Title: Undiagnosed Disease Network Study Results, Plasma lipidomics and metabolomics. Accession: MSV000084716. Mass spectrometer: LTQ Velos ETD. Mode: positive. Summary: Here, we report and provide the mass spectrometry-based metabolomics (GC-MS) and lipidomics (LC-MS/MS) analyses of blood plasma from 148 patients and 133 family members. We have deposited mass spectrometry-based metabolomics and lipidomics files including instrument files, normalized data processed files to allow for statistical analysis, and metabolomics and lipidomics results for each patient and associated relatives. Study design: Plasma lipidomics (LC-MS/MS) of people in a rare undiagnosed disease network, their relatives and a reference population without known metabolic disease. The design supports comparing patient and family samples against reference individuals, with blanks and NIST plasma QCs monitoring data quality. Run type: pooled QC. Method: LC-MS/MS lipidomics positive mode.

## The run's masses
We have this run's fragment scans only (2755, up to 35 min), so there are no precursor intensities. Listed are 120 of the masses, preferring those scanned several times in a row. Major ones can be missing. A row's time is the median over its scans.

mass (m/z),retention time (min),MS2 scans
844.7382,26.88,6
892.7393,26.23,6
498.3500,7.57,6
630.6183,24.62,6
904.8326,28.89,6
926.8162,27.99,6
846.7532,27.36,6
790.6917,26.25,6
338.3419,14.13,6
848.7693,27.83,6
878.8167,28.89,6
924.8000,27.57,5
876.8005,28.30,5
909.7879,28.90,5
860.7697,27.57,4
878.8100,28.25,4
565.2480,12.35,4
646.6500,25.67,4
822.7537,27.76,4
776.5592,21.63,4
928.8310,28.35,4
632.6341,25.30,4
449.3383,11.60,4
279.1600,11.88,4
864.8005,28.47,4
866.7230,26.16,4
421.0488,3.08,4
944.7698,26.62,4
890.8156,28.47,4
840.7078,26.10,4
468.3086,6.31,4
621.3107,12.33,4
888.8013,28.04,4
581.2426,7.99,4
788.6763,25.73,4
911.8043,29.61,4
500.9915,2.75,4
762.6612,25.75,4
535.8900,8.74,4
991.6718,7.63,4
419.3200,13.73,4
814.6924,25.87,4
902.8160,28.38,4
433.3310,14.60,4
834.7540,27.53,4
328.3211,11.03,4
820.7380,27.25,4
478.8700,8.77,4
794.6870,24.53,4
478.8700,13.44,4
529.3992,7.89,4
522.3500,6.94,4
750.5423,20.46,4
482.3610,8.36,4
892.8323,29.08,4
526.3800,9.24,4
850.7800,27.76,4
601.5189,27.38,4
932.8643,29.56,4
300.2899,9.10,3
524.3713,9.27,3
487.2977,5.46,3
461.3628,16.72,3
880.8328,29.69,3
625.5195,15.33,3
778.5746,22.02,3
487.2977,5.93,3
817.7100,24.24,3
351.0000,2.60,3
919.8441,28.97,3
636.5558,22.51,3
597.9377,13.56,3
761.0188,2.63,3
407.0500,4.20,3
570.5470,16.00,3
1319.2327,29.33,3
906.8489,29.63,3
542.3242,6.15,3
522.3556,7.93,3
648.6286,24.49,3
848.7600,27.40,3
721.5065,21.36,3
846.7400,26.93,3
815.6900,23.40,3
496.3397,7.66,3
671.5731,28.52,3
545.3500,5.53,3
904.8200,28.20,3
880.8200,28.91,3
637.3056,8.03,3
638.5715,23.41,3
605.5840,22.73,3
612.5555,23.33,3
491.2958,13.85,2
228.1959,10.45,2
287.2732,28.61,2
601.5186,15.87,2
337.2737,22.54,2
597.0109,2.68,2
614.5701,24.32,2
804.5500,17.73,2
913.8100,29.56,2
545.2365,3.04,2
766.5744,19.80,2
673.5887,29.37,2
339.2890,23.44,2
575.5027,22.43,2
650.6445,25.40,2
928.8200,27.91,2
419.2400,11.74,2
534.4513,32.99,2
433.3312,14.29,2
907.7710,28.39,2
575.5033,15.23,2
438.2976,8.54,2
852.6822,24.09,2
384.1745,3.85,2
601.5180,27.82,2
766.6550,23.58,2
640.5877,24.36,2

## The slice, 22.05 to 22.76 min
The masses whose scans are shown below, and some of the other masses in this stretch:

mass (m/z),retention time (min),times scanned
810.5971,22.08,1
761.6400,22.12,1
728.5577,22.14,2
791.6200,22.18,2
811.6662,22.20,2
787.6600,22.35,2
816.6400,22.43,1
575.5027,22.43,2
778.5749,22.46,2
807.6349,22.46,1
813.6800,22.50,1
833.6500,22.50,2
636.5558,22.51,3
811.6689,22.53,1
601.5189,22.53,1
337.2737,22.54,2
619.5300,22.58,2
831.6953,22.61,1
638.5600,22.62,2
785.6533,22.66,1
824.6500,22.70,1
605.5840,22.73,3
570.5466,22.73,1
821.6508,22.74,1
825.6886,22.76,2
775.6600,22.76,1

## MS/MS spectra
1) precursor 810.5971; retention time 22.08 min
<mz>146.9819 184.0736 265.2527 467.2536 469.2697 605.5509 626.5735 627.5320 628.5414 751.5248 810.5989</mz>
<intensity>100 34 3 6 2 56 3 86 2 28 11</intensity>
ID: Composition C44H86NNaO8P+; not identified further. A better scan would help confirm this. Estimated probability 0.92.
Peak assignments: 810.5989 = C44H86NNaO8P+ (precursor); 751.5248 = C41H77NaO8P+ loss of C3H9N; 627.5320 = C39H72NaO4+ loss of C5H14NO4P; 605.5509 = C39H73O4+; 467.2536 = C23H41NaO6P+; 146.9819 = C2H5NaO4P+

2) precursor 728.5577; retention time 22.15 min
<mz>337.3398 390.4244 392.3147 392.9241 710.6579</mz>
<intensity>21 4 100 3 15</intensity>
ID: Best ion formula, uncertain: C41H79NO7P+. A better scan would help confirm this. Estimated probability 0.80.
Peak assignments: 392.3147 = C24H42NO3+

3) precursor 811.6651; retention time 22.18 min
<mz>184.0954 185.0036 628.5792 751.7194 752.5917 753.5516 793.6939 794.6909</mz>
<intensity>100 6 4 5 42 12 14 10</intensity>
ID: Best ion formula, uncertain: C47H92N2O6P+. A better scan would help confirm this.

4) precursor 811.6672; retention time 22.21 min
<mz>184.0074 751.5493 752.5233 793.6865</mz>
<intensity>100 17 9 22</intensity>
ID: Tentatively the lipid SM 42:3;O2 (C47H91N2O6P, [M+H]+). This ion alone may not settle the call. Estimated probability 0.67.

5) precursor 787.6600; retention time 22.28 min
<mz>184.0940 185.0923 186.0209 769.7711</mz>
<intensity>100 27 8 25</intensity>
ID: Best ion formula, uncertain: C45H90N2O6P+. The selected precursor is its M+2 isotope peak.

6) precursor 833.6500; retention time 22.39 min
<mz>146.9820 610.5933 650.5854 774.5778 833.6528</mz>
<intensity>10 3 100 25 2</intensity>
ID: Likely formula C47H91N2O6P ([M+Na]+, ion C47H91N2NaO6P+). Estimated probability 0.82.
Peak assignments: 833.6528 = C47H91N2NaO6P+ (precursor); 774.5778 = C44H82NNaO6P+ loss of C3H9N; 146.9820 = C2H5NaO4P+

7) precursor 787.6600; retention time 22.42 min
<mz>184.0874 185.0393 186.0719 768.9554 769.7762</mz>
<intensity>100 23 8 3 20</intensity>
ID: Tentatively the lipid SM 40:2;O2 (C45H89N2O6P, [M+H]+). The selected precursor is its M+2 isotope peak. Estimated probability 0.68.

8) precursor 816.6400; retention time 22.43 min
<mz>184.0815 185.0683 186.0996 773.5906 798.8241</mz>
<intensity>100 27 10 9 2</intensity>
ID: Best ion formula, uncertain: C46H89NO8P+. The selected precursor is its M+2 isotope peak.

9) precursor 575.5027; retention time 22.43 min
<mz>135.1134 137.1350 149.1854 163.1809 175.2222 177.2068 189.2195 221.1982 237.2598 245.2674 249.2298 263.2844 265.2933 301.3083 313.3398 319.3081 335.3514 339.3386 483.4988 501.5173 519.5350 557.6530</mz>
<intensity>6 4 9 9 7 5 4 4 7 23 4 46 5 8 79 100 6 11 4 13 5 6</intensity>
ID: Best ion formula, uncertain: C37H67O4+. A better scan would help confirm this.

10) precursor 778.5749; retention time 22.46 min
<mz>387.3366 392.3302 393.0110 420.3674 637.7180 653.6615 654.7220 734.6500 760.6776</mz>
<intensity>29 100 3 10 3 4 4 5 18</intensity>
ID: Composition C45H81NO7P+; not identified further. Estimated probability 0.98. Likely class: Glycerophospholipids. A better scan would help confirm this.

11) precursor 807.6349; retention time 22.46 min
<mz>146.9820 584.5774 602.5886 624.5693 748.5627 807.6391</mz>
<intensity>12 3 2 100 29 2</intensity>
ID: Tentatively the lipid SM 40:2;O2 (C45H89N2O6P, [M+Na]+). Estimated probability 0.51.
Peak assignments: 807.6391 = C45H89N2NaO6P+ (precursor); 748.5627 = C42H80NNaO6P+ loss of C3H9N; 146.9820 = C2H5NaO4P+

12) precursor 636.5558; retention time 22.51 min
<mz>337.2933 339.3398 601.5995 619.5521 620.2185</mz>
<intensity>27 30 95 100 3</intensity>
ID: Tentatively the lipid Cer 39:3;O4 (C39H73NO5, [M+H]+). Some main peaks are unassigned, so the spectrum may be mixed.

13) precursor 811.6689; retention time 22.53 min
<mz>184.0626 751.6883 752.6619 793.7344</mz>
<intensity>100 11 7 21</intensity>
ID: Comes out with scan 6, and the two masses fit one molecule, C47H91N2O6P, as [M+Na]+ there and [M+H]+ here. The ion is then C47H92N2O6P+.
Peak assignments: 184.0626 = C11H8N2O+•

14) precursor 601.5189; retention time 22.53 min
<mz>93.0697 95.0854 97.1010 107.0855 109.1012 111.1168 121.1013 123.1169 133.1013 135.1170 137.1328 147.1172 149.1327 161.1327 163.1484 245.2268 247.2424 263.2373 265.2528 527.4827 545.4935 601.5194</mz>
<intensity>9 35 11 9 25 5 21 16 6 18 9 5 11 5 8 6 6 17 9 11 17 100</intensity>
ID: Best ion formula, uncertain: C39H69O4+. Estimated probability 0.85.
Peak assignments: 601.5194 = C39H69O4+ (precursor); 545.4935 = C36H65O3+ loss of C3H4O; 527.4827 = C36H63O2+ loss of C3H6O2; 265.2528 = C18H33O+; 263.2373 = C18H31O+; 247.2424 = C18H31+; 245.2268 = C18H29+; 163.1484 = C12H19+; 161.1327 = C12H17+; 149.1327 = C11H17+; 147.1172 = C11H15+; 137.1328 = C10H17+; 135.1170 = C10H15+; 133.1013 = C10H13+; 123.1169 = C9H15+; 121.1013 = C9H13+; 111.1168 = C8H15+; 109.1012 = C8H13+; 107.0855 = C8H11+; 97.1010 = C7H13+; 95.0854 = C7H11+; 93.0697 = C7H9+

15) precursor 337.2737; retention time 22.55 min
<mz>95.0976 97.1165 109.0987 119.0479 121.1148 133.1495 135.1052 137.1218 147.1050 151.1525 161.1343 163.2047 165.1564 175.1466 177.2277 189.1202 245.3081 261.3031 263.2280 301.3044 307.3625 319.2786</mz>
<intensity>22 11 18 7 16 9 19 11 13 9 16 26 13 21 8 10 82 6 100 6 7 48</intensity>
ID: Best ion formula, uncertain: C21H37O3+.

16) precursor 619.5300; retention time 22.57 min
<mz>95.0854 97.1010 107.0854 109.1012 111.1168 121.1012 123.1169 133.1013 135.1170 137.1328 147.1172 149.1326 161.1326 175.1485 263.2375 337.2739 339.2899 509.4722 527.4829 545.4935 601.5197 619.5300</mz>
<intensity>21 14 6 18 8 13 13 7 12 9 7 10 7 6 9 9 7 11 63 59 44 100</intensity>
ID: Likely formula C39H70O5 ([M+H]+, ion C39H71O5+). Estimated probability 0.85.
Peak assignments: 619.5300 = C39H71O5+ (precursor); 601.5197 = C39H69O4+ loss of H2O; 545.4935 = C36H65O3+ loss of C3H6O2; 527.4829 = C36H63O2+ loss of C3H8O3; 509.4722 = C36H61O+; 339.2899 = C21H39O3+; 337.2739 = C21H37O3+; 263.2375 = C18H31O+; 175.1485 = C13H19+; 161.1326 = C12H17+; 149.1326 = C11H17+; 147.1172 = C11H15+; 137.1328 = C10H17+; 135.1170 = C10H15+; 133.1013 = C10H13+; 123.1169 = C9H15+; 121.1012 = C9H13+; 111.1168 = C8H15+; 109.1012 = C8H13+; 107.0854 = C8H11+; 97.1010 = C7H13+; 95.0854 = C7H11+

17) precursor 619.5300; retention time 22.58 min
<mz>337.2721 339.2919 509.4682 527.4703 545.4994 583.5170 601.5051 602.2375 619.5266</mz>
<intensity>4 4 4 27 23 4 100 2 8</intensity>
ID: Best ion formula, uncertain: C39H71O5+. A better scan would help confirm this. Some main peaks are unassigned, so the spectrum may be mixed.

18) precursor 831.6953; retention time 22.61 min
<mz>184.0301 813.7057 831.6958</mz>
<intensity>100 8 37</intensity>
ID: Best ion formula, uncertain: C47H96N2O7P+. A better scan would help confirm this.

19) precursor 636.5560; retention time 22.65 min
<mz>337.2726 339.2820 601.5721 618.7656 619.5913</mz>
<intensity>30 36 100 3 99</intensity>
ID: Comes out with scan 16, and the two masses fit one molecule, C39H70O5, as [M+H]+ there and [M+NH4]+ here. The ion is then C39H74NO5+.

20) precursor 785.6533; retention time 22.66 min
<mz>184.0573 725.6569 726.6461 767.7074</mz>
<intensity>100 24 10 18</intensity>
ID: Best ion formula, uncertain: C45H90N2O6P+. Some main peaks are unassigned, so the spectrum may be mixed.

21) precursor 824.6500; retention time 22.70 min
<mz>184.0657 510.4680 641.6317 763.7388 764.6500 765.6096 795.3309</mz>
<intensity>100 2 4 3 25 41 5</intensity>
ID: Best ion formula, uncertain: C48H91NO7P+. A better scan would help confirm this. Estimated probability 0.74.

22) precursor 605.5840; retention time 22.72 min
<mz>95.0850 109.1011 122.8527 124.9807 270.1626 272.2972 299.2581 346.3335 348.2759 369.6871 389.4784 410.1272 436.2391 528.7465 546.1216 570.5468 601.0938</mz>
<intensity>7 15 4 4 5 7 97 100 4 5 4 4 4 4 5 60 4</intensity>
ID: Precursor loses H2O + NH3 to 570.5468. Low-mass fragments fit 109.1011 C8H13+, 95.0850 C7H11+.

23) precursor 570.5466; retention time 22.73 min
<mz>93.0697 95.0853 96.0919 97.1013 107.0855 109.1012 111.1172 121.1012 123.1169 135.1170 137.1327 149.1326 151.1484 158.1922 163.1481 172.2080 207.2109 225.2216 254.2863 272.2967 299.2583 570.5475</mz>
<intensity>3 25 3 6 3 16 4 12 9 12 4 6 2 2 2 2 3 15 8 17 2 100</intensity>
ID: Best ion formula, uncertain: C35H72NO4+. A better scan would help confirm this. Estimated probability 0.74.
Peak assignments: 570.5475 = C35H72NO4+ (precursor); 299.2583 = C18H35O3+; 225.2216 = C15H29O+; 207.2109 = C15H27+; 163.1481 = C12H19+; 151.1484 = C11H19+; 149.1326 = C11H17+; 137.1327 = C10H17+; 135.1170 = C10H15+; 123.1169 = C9H15+; 121.1012 = C9H13+; 111.1172 = C8H15+; 109.1012 = C8H13+; 107.0855 = C8H11+; 97.1013 = C7H13+; 95.0853 = C7H11+; 93.0697 = C7H9+

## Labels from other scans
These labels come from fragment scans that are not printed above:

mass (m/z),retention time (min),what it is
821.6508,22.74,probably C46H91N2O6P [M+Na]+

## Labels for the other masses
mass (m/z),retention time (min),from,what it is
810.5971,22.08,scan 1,probably C44H86NNaO8P+
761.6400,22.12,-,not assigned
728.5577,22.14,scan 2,tentatively C41H79NO7P+
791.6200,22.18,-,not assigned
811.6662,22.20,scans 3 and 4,"tentatively SM 42:3;O2, C47H91N2O6P [M+H]+"
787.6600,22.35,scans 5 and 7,perhaps an isotope peak of C45H90N2O6P+
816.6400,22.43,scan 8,perhaps an isotope peak of C46H89NO8P+
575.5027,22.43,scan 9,tentatively C37H67O4+
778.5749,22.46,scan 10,probably C45H81NO7P+
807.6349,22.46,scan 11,"tentatively SM 40:2;O2, C45H89N2O6P [M+Na]+"
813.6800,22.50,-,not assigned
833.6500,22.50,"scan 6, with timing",probably [M+Na]+ of the molecule that gives 811.6689 (C47H91N2O6P)
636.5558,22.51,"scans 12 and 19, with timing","tentatively Cer 39:3;O4, C39H73NO5 [M+H]+ (the spectrum may be mixed), though it may just be [M+NH4]+ of the molecule that gives 619.5300 (C39H70O5)"
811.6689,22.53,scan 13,probably C47H91N2O6P [M+H]+
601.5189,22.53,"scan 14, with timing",probably [M+H-H2O]+ of the molecule that gives 619.5300 (C39H70O5)
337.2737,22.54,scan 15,tentatively C21H37O3+
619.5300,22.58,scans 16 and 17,probably C39H70O5 [M+H]+
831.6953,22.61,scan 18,tentatively C47H96N2O7P+
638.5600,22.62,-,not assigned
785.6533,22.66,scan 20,tentatively C45H90N2O6P+ (the spectrum may be mixed)
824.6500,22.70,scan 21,tentatively C48H91NO7P+
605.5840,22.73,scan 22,not assigned
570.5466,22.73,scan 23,tentatively C35H72NO4+
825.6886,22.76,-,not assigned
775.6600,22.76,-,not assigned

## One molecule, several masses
- At 22.53 min, 2 masses probably come from one molecule, C47H91N2O6P: 811.6689 [M+H]+ and 833.6500 [M+Na]+.
- At 22.58 min, 2 masses probably come from one molecule, C39H70O5: 619.5300 [M+H]+ and 601.5189 [M+H-H2O]+.